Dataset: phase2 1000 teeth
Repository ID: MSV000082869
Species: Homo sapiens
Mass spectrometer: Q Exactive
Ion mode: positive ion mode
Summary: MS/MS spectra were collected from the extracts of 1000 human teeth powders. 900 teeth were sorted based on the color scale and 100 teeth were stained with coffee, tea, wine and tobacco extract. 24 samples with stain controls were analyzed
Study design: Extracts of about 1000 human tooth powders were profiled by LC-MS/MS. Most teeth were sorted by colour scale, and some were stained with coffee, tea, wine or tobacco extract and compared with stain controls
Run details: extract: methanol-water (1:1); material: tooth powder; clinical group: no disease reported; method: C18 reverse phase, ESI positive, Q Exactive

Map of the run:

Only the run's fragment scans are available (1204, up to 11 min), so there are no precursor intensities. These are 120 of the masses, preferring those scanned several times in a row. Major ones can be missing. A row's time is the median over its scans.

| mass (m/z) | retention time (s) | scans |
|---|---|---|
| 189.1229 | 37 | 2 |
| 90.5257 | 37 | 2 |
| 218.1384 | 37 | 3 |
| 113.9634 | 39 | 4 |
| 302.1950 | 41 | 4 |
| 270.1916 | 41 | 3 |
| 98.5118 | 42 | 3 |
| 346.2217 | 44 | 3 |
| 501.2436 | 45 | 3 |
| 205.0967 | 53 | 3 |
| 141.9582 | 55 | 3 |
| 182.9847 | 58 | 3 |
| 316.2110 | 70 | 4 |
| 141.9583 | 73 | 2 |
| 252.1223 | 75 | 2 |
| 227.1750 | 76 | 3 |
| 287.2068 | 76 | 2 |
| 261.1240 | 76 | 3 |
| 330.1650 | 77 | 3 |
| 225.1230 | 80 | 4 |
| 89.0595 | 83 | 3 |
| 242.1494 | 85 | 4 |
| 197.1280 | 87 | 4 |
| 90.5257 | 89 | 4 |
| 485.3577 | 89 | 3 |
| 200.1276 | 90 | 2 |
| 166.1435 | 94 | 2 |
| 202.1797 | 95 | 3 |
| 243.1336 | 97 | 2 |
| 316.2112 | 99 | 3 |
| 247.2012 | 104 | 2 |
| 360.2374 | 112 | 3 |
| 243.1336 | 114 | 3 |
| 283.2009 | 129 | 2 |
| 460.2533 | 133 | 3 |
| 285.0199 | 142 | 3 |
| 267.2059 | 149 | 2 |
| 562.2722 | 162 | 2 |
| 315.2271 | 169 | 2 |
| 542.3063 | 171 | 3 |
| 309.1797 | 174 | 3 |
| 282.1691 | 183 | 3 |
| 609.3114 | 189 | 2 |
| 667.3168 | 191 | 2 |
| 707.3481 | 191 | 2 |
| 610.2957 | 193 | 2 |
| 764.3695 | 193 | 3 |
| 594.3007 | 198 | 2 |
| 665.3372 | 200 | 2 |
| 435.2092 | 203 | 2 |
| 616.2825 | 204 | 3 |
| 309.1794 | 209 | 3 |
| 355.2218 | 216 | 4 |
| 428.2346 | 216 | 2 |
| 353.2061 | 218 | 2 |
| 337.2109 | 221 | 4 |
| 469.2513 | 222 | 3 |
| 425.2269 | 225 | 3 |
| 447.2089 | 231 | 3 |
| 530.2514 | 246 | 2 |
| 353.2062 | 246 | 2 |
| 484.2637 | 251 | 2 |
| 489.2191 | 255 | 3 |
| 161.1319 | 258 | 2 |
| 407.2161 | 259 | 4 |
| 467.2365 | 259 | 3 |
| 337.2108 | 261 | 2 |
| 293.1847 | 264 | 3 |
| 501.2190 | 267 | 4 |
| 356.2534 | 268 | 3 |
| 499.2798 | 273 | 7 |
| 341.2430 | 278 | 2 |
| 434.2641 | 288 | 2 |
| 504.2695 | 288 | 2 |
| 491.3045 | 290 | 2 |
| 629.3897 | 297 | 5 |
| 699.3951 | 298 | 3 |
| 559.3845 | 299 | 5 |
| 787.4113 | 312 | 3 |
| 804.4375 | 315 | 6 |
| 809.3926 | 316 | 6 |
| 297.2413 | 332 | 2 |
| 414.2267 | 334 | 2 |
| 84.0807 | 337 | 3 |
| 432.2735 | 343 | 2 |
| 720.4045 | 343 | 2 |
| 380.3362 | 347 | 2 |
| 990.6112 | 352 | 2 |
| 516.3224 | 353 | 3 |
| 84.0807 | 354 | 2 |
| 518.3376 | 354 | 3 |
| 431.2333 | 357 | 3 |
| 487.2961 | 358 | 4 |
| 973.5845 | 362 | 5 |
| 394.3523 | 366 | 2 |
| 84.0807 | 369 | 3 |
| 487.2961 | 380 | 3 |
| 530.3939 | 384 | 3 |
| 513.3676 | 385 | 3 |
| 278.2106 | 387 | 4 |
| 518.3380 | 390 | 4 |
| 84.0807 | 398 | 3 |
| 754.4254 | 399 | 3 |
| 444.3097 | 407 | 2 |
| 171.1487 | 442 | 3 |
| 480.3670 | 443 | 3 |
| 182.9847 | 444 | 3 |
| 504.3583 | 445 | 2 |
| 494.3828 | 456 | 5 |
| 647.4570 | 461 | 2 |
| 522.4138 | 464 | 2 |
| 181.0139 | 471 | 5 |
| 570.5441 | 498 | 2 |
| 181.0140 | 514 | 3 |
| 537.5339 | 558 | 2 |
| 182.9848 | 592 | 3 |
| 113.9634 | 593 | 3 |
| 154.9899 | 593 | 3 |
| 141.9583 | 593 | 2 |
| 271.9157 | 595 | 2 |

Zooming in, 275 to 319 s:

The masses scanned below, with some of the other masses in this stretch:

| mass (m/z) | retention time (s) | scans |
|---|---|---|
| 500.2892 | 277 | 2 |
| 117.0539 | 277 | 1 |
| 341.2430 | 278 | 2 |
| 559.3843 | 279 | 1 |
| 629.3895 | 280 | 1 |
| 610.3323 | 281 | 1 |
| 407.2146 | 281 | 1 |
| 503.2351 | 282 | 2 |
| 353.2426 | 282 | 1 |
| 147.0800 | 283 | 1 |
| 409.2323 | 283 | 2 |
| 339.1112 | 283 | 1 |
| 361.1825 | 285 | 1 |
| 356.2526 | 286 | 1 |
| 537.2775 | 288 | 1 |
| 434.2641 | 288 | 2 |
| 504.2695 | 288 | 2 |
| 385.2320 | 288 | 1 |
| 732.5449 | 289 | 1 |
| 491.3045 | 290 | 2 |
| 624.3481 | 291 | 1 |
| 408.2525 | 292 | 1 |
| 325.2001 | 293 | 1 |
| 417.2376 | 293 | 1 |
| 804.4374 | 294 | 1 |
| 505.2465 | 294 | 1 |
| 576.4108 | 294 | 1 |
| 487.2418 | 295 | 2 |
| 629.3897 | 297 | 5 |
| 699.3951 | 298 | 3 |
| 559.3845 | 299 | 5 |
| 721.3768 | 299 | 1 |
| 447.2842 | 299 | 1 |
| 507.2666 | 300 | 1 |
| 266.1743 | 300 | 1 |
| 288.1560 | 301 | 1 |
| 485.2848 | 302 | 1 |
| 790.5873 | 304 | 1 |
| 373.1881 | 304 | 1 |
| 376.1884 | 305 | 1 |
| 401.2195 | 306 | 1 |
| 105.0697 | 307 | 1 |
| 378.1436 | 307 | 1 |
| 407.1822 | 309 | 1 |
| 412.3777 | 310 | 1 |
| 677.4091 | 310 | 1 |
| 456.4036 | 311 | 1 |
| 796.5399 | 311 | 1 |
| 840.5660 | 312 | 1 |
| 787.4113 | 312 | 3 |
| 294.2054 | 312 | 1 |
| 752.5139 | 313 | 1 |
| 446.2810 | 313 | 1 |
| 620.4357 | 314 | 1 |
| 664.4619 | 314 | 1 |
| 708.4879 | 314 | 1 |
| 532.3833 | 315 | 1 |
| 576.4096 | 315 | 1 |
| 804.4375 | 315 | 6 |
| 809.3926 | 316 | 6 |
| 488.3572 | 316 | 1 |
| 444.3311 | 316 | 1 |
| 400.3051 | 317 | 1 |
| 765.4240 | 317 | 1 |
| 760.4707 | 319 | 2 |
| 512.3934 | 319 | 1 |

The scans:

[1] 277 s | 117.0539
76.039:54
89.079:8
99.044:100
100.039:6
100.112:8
Tentative composition C5H9O3+. May be an in-source fragment. (p = 0.88).
Peak formulas, by exact mass: m/z 99.044 C5H7O2+ (H2O lost)

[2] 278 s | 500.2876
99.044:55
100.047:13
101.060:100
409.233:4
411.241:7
Fragments with one fitting formula: 101.060 C5H9O2+, 99.044 C5H7O2+.

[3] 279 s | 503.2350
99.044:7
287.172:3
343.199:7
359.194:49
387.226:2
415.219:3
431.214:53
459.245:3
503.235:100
Formula candidates: C24H36N2NaO8+, score 0.43. Fragments with one fitting formula: 99.044 C5H7O2+.

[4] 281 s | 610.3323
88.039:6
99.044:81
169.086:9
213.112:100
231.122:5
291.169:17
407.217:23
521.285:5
Formula candidates: C30H48N3O10+, score 0.34. Fragments with one fitting formula: 99.044 C5H7O2+, 88.039 C3H6NO2+.

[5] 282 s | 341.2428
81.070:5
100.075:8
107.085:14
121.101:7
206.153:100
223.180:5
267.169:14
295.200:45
C18H33N2O4+; most likely C18H32N2O4 as [M+H]+. No structure assigned. (p = 0.87).
Peak formulas, by exact mass: m/z 81.070 C6H9+; m/z 100.075 C5H10NO+; m/z 107.085 C8H11+; m/z 121.101 C9H13+; m/z 206.153 C13H20NO+; m/z 223.180 C13H23N2O+; m/z 267.169 C14H23N2O3+ (C4H10O lost); m/z 295.200 C16H27N2O3+ (C2H6O lost)

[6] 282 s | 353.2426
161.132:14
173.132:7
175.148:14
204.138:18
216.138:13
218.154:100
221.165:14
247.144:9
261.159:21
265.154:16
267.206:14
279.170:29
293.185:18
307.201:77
C19H33N2O4+; most likely C19H32N2O4 as [M+H]+. No structure assigned. (p = 0.85).
Peak formulas, by exact mass: m/z 161.132 C12H17+; m/z 173.132 C13H17+; m/z 175.148 C13H19+; m/z 204.138 C13H18NO+; m/z 218.154 C14H20NO+; m/z 221.165 C13H21N2O+; m/z 265.154 C14H21N2O3+ (C5H12O lost); m/z 267.206 C15H27N2O2+ (C4H6O2 lost); m/z 279.170 C15H23N2O3+ (C4H10O lost); m/z 293.185 C16H25N2O3+ (C3H8O lost); m/z 307.201 C17H27N2O3+ (C2H6O lost)

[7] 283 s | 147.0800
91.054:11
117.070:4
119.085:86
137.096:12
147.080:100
Composition C10H11O+; not identified further. (p = 1.00).
Peak formulas, by exact mass: m/z 91.054 C7H7+ (C3H4O lost); m/z 117.070 C9H9+ (CH2O lost); m/z 119.085 C9H11+ (CO lost); m/z 147.080 C10H11O+ (precursor)

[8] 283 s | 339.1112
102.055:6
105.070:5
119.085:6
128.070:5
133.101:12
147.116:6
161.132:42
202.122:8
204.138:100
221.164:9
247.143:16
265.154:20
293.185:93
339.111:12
Fragments with one fitting formula: 161.132 C12H17+, 147.116 C11H15+, 133.101 C10H13+, 119.085 C9H11+, 102.055 C4H8NO2+.

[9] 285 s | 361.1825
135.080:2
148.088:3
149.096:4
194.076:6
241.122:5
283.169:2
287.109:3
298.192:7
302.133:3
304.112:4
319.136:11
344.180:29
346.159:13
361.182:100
Formula candidates: C21H29O3S+, score 0.87. Under C21H29O3S+: fragment formulas: 319.136 C18H23O3S+, 287.109 C17H19O2S+, 283.169 C19H23O2+, 241.122 C16H17O2+, 149.096 C10H13O+, 135.080 C9H11O+. Losses from the precursor: C3H6 to 319.136.

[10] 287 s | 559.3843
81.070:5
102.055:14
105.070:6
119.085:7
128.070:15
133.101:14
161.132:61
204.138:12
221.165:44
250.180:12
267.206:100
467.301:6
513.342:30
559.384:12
C31H51N4O5+; most likely C31H50N4O5 as [M+H]+. No structure assigned. (p = 0.71).
Peak formulas, by exact mass: m/z 81.070 C6H9+; m/z 102.055 C4H8NO2+; m/z 105.070 C8H9+; m/z 119.085 C9H11+; m/z 128.070 C6H10NO2+; m/z 133.101 C10H13+; m/z 161.132 C12H17+; m/z 204.138 C13H18NO+; m/z 221.165 C13H21N2O+; m/z 250.180 C15H24NO2+; m/z 267.206 C15H27N2O2+; m/z 513.342 C29H45N4O4+ (C2H6O lost); m/z 559.384 C31H51N4O5+ (precursor)

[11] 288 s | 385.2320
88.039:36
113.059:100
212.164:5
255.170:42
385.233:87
Tentatively C=C(C)C(=O)OCCOC(=O)NC1CC(C)(C)CC(C)(CNC(=O)OC)C1 or a related isomer (C19H32N2O6, [M+H]+). (p = 0.51).
Structure candidates for C19H32N2O6 [M+H]+, most likely first: 0.41 C=C(C)C(=O)OCCOC(=O)NC1CC(C)(C)CC(C)(CNC(=O)OC)C1; 0.08 C=C(C)C(=O)OCCOC(=O)NCC1(C)CC(NC(=O)OC)CC(C)(C)C1 (in silico); 0.51 none of these
Peak formulas, by exact mass: m/z 88.039 C3H6NO2+; m/z 113.059 C6H9O2+; m/z 212.164 C12H22NO2+; m/z 255.170 C13H23N2O3+; m/z 385.233 C19H33N2O6+ (precursor)

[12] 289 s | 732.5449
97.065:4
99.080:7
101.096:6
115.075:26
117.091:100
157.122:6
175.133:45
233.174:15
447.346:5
[M+NH4]+ of C36H74O13, probably PPG (12), CC(O)COC(C)COC(C)COC(C)COC(C)COC(C)COC(C)COC(C)COC(C)COC(C)COC(C)COC(C)CO. (p = 0.89). Likely class: Organooxygen compounds.
Structure candidates for C36H74O13 [M+NH4]+, most likely first: 0.89 PPG (12), CC(O)COC(C)COC(C)COC(C)COC(C)COC(C)COC(C)COC(C)COC(C)COC(C)COC(C)COC(C)CO; 0.11 none of these
Peak formulas, by exact mass: m/z 97.065 C6H9O+; m/z 99.080 C6H11O+; m/z 101.096 C6H13O+; m/z 115.075 C6H11O2+; m/z 117.091 C6H13O2+; m/z 157.122 C9H17O2+; m/z 175.133 C9H19O3+; m/z 233.174 C12H25O4+

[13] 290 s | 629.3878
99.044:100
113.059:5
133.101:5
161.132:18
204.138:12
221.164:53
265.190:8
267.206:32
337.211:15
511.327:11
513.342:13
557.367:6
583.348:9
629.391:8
Tentative composition C34H53N4O7+. (p = 0.56).
Peak formulas, by exact mass: m/z 99.044 C5H7O2+; m/z 113.059 C6H9O2+; m/z 133.101 C10H13+; m/z 161.132 C12H17+; m/z 204.138 C13H18NO+; m/z 221.164 C13H21N2O+; m/z 265.190 C15H25N2O2+; m/z 267.206 C15H27N2O2+; m/z 337.211 C18H29N2O4+; m/z 511.327 C29H43N4O4+; m/z 513.342 C29H45N4O4+; m/z 557.367 C31H49N4O5+ (C3H4O2 lost); m/z 583.348 C32H47N4O6+ (C2H6O lost); m/z 629.391 C34H53N4O7+ (precursor)

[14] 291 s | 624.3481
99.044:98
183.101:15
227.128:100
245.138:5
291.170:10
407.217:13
Formula candidates: C31H50N3O10+, score 0.27. Fragments with one fitting formula: 99.044 C5H7O2+.

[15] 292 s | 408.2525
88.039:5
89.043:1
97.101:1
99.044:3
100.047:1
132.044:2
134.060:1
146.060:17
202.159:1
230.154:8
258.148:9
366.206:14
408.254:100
Composition C26H34NO3+; not identified further. (p = 0.98).
Peak formulas, by exact mass: m/z 88.039 C3H6NO2+; m/z 97.101 C7H13+; m/z 99.044 C5H7O2+; m/z 132.044 C8H6NO+; m/z 134.060 C8H8NO+; m/z 146.060 C9H8NO+; m/z 202.159 C14H20N+; m/z 230.154 C15H20NO+; m/z 258.148 C16H20NO2+; m/z 366.206 C23H28NO3+ (C3H6 lost); m/z 408.254 C26H34NO3+ (precursor)

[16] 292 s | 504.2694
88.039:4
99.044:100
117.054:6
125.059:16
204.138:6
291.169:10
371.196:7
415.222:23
Tentative composition C26H38N3O7+. (p = 0.51).
Peak formulas, by exact mass: m/z 88.039 C3H6NO2+; m/z 99.044 C5H7O2+; m/z 117.054 C5H9O3+; m/z 125.059 C7H9O2+; m/z 204.138 C13H18NO+; m/z 291.169 C16H23N2O3+; m/z 371.196 C21H27N2O4+; m/z 415.222 C23H31N2O5+ (C3H7NO2 lost)

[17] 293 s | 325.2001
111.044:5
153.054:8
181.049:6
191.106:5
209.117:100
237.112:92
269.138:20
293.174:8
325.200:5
Tentative composition C18H29O5+. (p = 0.84).
Peak formulas, by exact mass: m/z 111.044 C6H7O2+; m/z 153.054 C8H9O3+; m/z 181.049 C9H9O4+; m/z 191.106 C12H15O2+; m/z 209.117 C12H17O3+; m/z 237.112 C13H17O4+ (C5H12O lost); m/z 269.138 C14H21O5+ (C4H8 lost); m/z 293.174 C17H25O4+ (CH4O lost); m/z 325.200 C18H29O5+ (precursor)

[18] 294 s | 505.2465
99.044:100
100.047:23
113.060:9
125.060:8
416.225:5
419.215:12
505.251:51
Fragments with one fitting formula: 125.060 C7H9O2+, 113.060 C6H9O2+, 99.044 C5H7O2+.

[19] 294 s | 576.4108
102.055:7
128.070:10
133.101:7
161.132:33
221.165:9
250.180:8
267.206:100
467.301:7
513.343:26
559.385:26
Comes out with scan 10, and the two masses fit one molecule, C31H50N4O5, as [M+H]+ there and [M+NH4]+ here. The ion is then C31H54N5O5+.
Peak formulas, by exact mass: m/z 102.055 C4H8NO2+; m/z 128.070 C6H10NO2+; m/z 133.101 C10H13+; m/z 161.132 C12H17+; m/z 221.165 C13H21N2O+; m/z 250.180 C15H24NO2+; m/z 267.206 C15H27N2O2+; m/z 513.343 C29H45N4O4+; m/z 559.385 C31H51N4O5+ (NH3 lost)

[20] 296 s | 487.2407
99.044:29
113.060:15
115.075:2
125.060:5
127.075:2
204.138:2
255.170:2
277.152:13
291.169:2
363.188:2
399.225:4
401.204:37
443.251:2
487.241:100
Fragments with one fitting formula: 125.060 C7H9O2+, 113.060 C6H9O2+, 99.044 C5H7O2+.

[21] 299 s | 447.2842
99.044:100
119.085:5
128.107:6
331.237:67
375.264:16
C25H39N2O5+; most likely C25H38N2O5 as [M+H]+. No structure assigned. (p = 0.87). Likely class: Carboxylic acids and derivatives.
Peak formulas, by exact mass: m/z 99.044 C5H7O2+; m/z 119.085 C9H11+; m/z 128.107 C7H14NO+; m/z 331.237 C20H31N2O2+; m/z 375.264 C22H35N2O3+ (C3H4O2 lost)

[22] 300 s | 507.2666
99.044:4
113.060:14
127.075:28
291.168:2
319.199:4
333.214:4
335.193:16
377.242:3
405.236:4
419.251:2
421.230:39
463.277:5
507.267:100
C24H40N2NaO8+; most likely C24H40N2O8 as [M+Na]+. No structure assigned. (p = 0.92). Likely class: Carboxylic acids and derivatives.
Structure candidates for C24H40N2O8 [M+Na]+, most likely first: 0.09 C=C(C)C(=O)OCCCOC(=O)NCCC(C)(C)CC(C)CNC(=O)OCCOC(=O)C(=C)C (in silico); 0.04 C=C(C)C(=O)OCCOC(=O)NCC(C)CC(C)(C)CCNC(=O)OCC(C)OC(=O)C(=C)C; 0.04 C=C(C)C(=O)OCCOC(=O)NCCCCCCCCCCNC(=O)OCCOC(=O)C(=C)C; 0.83 none of these
Peak formulas, by exact mass: m/z 99.044 C5H7O2+; m/z 113.060 C6H9O2+; m/z 127.075 C7H11O2+; m/z 291.168 C14H24N2NaO3+; m/z 319.199 C16H28N2NaO3+; m/z 333.214 C17H30N2NaO3+; m/z 335.193 C16H28N2NaO4+; m/z 405.236 C20H34N2NaO5+; m/z 419.251 C21H36N2NaO5+ (C3H4O3 lost); m/z 421.230 C20H34N2NaO6+ (C4H6O2 lost); m/z 463.277 C23H40N2NaO6+ (CO2 lost); m/z 507.267 C24H40N2NaO8+ (precursor)

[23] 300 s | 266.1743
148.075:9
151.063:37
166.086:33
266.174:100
C15H24NO3+; most likely C15H23NO3 as [M+H]+. No structure assigned. (p = 1.00).
Structure candidates for C15H23NO3 [M+H]+, most likely first: 0.46 2-butoxyethyl 4-(dimethylamino)benzoate, CCCCOCCOC(=O)c1ccc(N(C)C)cc1; 0.23 6-hydroxyhexyl 4-(dimethylamino)benzoate, CN(C)c1ccc(C(=O)OCCCCCCO)cc1; 0.31 none of these
Peak formulas, by exact mass: m/z 148.075 C9H10NO+; m/z 151.063 C8H9NO2+•; m/z 166.086 C9H12NO2+; m/z 266.174 C15H24NO3+ (precursor)

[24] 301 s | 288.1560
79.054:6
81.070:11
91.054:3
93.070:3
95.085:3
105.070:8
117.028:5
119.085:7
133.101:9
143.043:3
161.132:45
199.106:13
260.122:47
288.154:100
Appears at about the same time as scan 23, and the two masses fit one molecule, C15H23NO3, as [M+H]+ there and [M+Na]+ here. From this scan alone: Fragments with one fitting formula: 161.132 C12H17+, 133.101 C10H13+, 119.085 C9H11+, 105.070 C8H9+, 95.085 C7H11+, 93.070 C7H9+, 91.054 C7H7+, 81.070 C6H9+, 79.054 C6H7+.

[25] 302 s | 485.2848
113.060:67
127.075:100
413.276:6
Comes out with scan 22, and the two masses fit one molecule, C24H40N2O8, as [M+Na]+ there and [M+H]+ here. Tentatively C=C(C)C(=O)OCCOC(=O)NCC(C)CC(C)(C)CCNC(=O)OCCOC(=O)C1CC1C or a related isomer (C24H40N2O8, [M+H]+). (p = 0.51).
Peak formulas, by exact mass: m/z 113.060 C6H9O2+; m/z 127.075 C7H11O2+

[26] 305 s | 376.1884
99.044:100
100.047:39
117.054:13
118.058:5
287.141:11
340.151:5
Fragments with one fitting formula: 117.054 C5H9O3+, 99.044 C5H7O2+.

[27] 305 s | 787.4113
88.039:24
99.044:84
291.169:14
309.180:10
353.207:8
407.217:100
Fragments with one fitting formula: 99.044 C5H7O2+, 88.039 C3H6NO2+.

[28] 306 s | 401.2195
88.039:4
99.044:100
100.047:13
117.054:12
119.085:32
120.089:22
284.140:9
Fragments with one fitting formula: 119.085 C9H11+, 117.054 C5H9O3+, 99.044 C5H7O2+.

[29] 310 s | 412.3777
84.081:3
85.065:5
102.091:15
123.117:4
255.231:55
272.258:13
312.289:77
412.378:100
C25H50NO3+; most likely C25H49NO3 as [M+H]+. No structure assigned. (p = 0.90).
Structure candidates for C25H49NO3 [M+H]+, most likely first: 0.18 CCCCCCCCCCCCCC(=O)OCCN1C(C)(C)CC(O)CC1(C)C (in silico); 0.82 none of these
Peak formulas, by exact mass: m/z 84.081 C5H10N+; m/z 85.065 C5H9O+; m/z 102.091 C5H12NO+; m/z 123.117 C9H15+; m/z 255.231 C16H31O2+; m/z 272.258 C16H34NO2+; m/z 312.289 C19H38NO2+; m/z 412.378 C25H50NO3+ (precursor)

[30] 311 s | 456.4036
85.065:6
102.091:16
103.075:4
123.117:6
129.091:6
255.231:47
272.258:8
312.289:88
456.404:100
Composition C27H54NO4+; not identified further. (p = 0.99).
Peak formulas, by exact mass: m/z 85.065 C5H9O+; m/z 102.091 C5H12NO+; m/z 103.075 C5H11O2+; m/z 123.117 C9H15+; m/z 129.091 C7H13O2+; m/z 255.231 C16H31O2+; m/z 272.258 C16H34NO2+; m/z 312.289 C19H38NO2+; m/z 456.404 C27H54NO4+ (precursor)

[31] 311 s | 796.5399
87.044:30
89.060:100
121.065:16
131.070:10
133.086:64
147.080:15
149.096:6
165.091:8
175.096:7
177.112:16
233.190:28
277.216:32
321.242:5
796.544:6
C40H78NO14+; most likely C40H74O14 as [M+NH4]+. No structure assigned. (p = 0.97). Likely class: Benzene and substituted derivatives.
Structure candidates for C40H74O14 [M+NH4]+, most likely first: 0.48 Triton X-100.13, CC(C)(C)CC(C)(C)c1ccc(OCCOCCOCCOCCOCCOCCOCCOCCOCCOCCOCCOCCOCCO)cc1; 0.15 CCCCCCCCc1ccc(OCCOCCOCCOCCOCCOCCOCCOCCOCCOCCOCCOCCOCCO)cc1; 0.37 none of these
Peak formulas, by exact mass: m/z 87.044 C4H7O2+; m/z 89.060 C4H9O2+; m/z 121.065 C8H9O+; m/z 131.070 C6H11O3+; m/z 133.086 C6H13O3+; m/z 147.080 C10H11O+; m/z 149.096 C10H13O+; m/z 165.091 C10H13O2+; m/z 175.096 C8H15O4+; m/z 177.112 C8H17O4+; m/z 233.190 C16H25O+; m/z 277.216 C18H29O2+; m/z 321.242 C20H33O3+; m/z 796.544 C40H78NO14+ (precursor)

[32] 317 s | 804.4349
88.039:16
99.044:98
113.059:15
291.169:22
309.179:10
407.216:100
Tentative composition C40H62N5O12+. (p = 0.51).
Peak formulas, by exact mass: m/z 88.039 C3H6NO2+; m/z 99.044 C5H7O2+; m/z 113.059 C6H9O2+; m/z 291.169 C16H23N2O3+; m/z 309.179 C16H25N2O4+; m/z 407.216 C21H31N2O6+

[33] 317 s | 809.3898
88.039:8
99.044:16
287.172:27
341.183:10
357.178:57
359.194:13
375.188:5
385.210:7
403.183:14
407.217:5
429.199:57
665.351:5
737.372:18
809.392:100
Tentative composition C40H58N4NaO12+. (p = 0.56).
Peak formulas, by exact mass: m/z 88.039 C3H6NO2+; m/z 99.044 C5H7O2+; m/z 341.183 C18H26N2NaO3+; m/z 357.178 C18H26N2NaO4+; m/z 359.194 C18H28N2NaO4+; m/z 375.188 C18H28N2NaO5+; m/z 385.210 C20H30N2NaO4+; m/z 809.392 C40H58N4NaO12+ (precursor)

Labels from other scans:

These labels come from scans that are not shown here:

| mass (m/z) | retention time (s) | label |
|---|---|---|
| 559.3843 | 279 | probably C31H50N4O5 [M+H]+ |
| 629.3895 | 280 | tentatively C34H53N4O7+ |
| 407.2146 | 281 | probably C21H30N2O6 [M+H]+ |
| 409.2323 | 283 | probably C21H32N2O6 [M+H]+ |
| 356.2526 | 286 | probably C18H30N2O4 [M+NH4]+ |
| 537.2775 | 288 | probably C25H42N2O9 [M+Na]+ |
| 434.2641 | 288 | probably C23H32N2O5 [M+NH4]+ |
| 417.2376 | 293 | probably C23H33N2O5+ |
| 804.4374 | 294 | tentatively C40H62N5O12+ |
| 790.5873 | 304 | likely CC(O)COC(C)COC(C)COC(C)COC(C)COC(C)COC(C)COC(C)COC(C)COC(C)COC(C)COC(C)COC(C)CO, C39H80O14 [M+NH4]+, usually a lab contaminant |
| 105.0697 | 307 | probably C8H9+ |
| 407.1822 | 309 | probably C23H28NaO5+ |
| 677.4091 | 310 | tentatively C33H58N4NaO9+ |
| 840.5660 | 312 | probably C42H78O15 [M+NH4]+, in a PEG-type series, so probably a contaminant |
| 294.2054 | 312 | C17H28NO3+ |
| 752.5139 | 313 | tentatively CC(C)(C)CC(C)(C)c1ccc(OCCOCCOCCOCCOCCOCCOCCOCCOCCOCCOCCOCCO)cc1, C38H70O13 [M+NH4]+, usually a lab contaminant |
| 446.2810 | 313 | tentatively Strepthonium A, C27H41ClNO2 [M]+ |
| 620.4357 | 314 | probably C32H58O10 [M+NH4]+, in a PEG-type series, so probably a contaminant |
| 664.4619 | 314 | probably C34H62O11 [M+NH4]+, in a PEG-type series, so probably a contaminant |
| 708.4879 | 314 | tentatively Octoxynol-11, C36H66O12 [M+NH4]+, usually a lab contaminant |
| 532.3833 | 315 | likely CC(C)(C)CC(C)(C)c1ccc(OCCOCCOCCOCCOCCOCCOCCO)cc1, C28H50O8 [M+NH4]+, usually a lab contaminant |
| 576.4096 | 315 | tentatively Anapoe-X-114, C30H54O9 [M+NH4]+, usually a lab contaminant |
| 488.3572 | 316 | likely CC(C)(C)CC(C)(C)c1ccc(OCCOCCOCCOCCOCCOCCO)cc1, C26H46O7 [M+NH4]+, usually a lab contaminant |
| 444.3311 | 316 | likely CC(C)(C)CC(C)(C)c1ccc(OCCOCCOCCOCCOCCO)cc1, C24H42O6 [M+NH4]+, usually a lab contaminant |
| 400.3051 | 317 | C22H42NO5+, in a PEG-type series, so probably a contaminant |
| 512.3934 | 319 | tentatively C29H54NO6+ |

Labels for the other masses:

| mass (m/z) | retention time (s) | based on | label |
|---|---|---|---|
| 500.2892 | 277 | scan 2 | unassigned |
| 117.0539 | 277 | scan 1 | tentatively C5H9O3+ |
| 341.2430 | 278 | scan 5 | probably C18H32N2O4 [M+H]+ |
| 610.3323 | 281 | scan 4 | unassigned |
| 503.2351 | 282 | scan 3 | unassigned |
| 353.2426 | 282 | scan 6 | probably C19H32N2O4 [M+H]+ |
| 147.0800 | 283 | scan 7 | C10H11O+ |
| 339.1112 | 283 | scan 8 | unassigned |
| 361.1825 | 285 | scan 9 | unassigned |
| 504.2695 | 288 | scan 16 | tentatively C26H38N3O7+ |
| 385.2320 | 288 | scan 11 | tentatively C=C(C)C(=O)OCCOC(=O)NC1CC(C)(C)CC(C)(CNC(=O)OC)C1 or an isomer, C19H32N2O6 [M+H]+, usually a lab contaminant |
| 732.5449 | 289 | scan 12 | likely PPG (12), C36H74O13 [M+NH4]+, usually a lab contaminant |
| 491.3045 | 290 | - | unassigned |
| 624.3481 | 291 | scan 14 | unassigned |
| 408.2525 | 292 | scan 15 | C26H34NO3+ |
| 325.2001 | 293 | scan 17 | tentatively C18H29O5+ |
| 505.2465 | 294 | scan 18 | unassigned |
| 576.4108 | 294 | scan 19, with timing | probably [M+NH4]+ of the molecule that gives 559.3845 (C31H50N4O5) |
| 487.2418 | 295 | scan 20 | unassigned |
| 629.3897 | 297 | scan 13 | tentatively C34H53N4O7+ |
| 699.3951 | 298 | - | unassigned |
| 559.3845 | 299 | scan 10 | probably C31H50N4O5 [M+H]+ |
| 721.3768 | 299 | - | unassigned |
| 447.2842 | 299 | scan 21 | probably C25H38N2O5 [M+H]+ |
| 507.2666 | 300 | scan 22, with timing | probably [M+Na]+ of the molecule that gives 485.2848 (C24H40N2O8) |
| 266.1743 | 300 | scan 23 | probably C15H23NO3 [M+H]+ |
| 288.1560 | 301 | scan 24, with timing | probably [M+Na]+ of the molecule that gives 266.1743 (C15H23NO3) |
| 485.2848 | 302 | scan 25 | tentatively C=C(C)C(=O)OCCOC(=O)NCC(C)CC(C)(C)CCNC(=O)OCCOC(=O)C1CC1C or an isomer, C24H40N2O8 [M+H]+ |
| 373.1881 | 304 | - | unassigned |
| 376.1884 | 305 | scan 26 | unassigned |
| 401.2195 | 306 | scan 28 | unassigned |
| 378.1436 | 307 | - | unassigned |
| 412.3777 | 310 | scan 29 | probably C25H49NO3 [M+H]+ |
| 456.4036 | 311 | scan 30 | C27H54NO4+ |
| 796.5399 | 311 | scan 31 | probably C40H74O14 [M+NH4]+, in a PEG-type series, so probably a contaminant |
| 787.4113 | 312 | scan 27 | unassigned |
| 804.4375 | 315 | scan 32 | tentatively C40H62N5O12+ |
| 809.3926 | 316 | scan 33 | tentatively C40H58N4NaO12+ |
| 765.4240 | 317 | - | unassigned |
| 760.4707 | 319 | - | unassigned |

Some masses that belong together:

- At 299 s, 2 masses probably come from one molecule, C31H50N4O5: 559.3845 [M+H]+ and 576.4108 [M+NH4]+.
- At 300 s, 2 masses probably come from one molecule, C15H23NO3: 266.1743 [M+H]+ and 288.1560 [M+Na]+.
- At 302 s, 2 masses probably come from one molecule, tentatively C=C(C)C(=O)OCCOC(=O)NCC(C)CC(C)(C)CCNC(=O)OCCOC(=O)C1CC1C or an isomer (C24H40N2O8): 485.2848 [M+H]+ and 507.2666 [M+Na]+.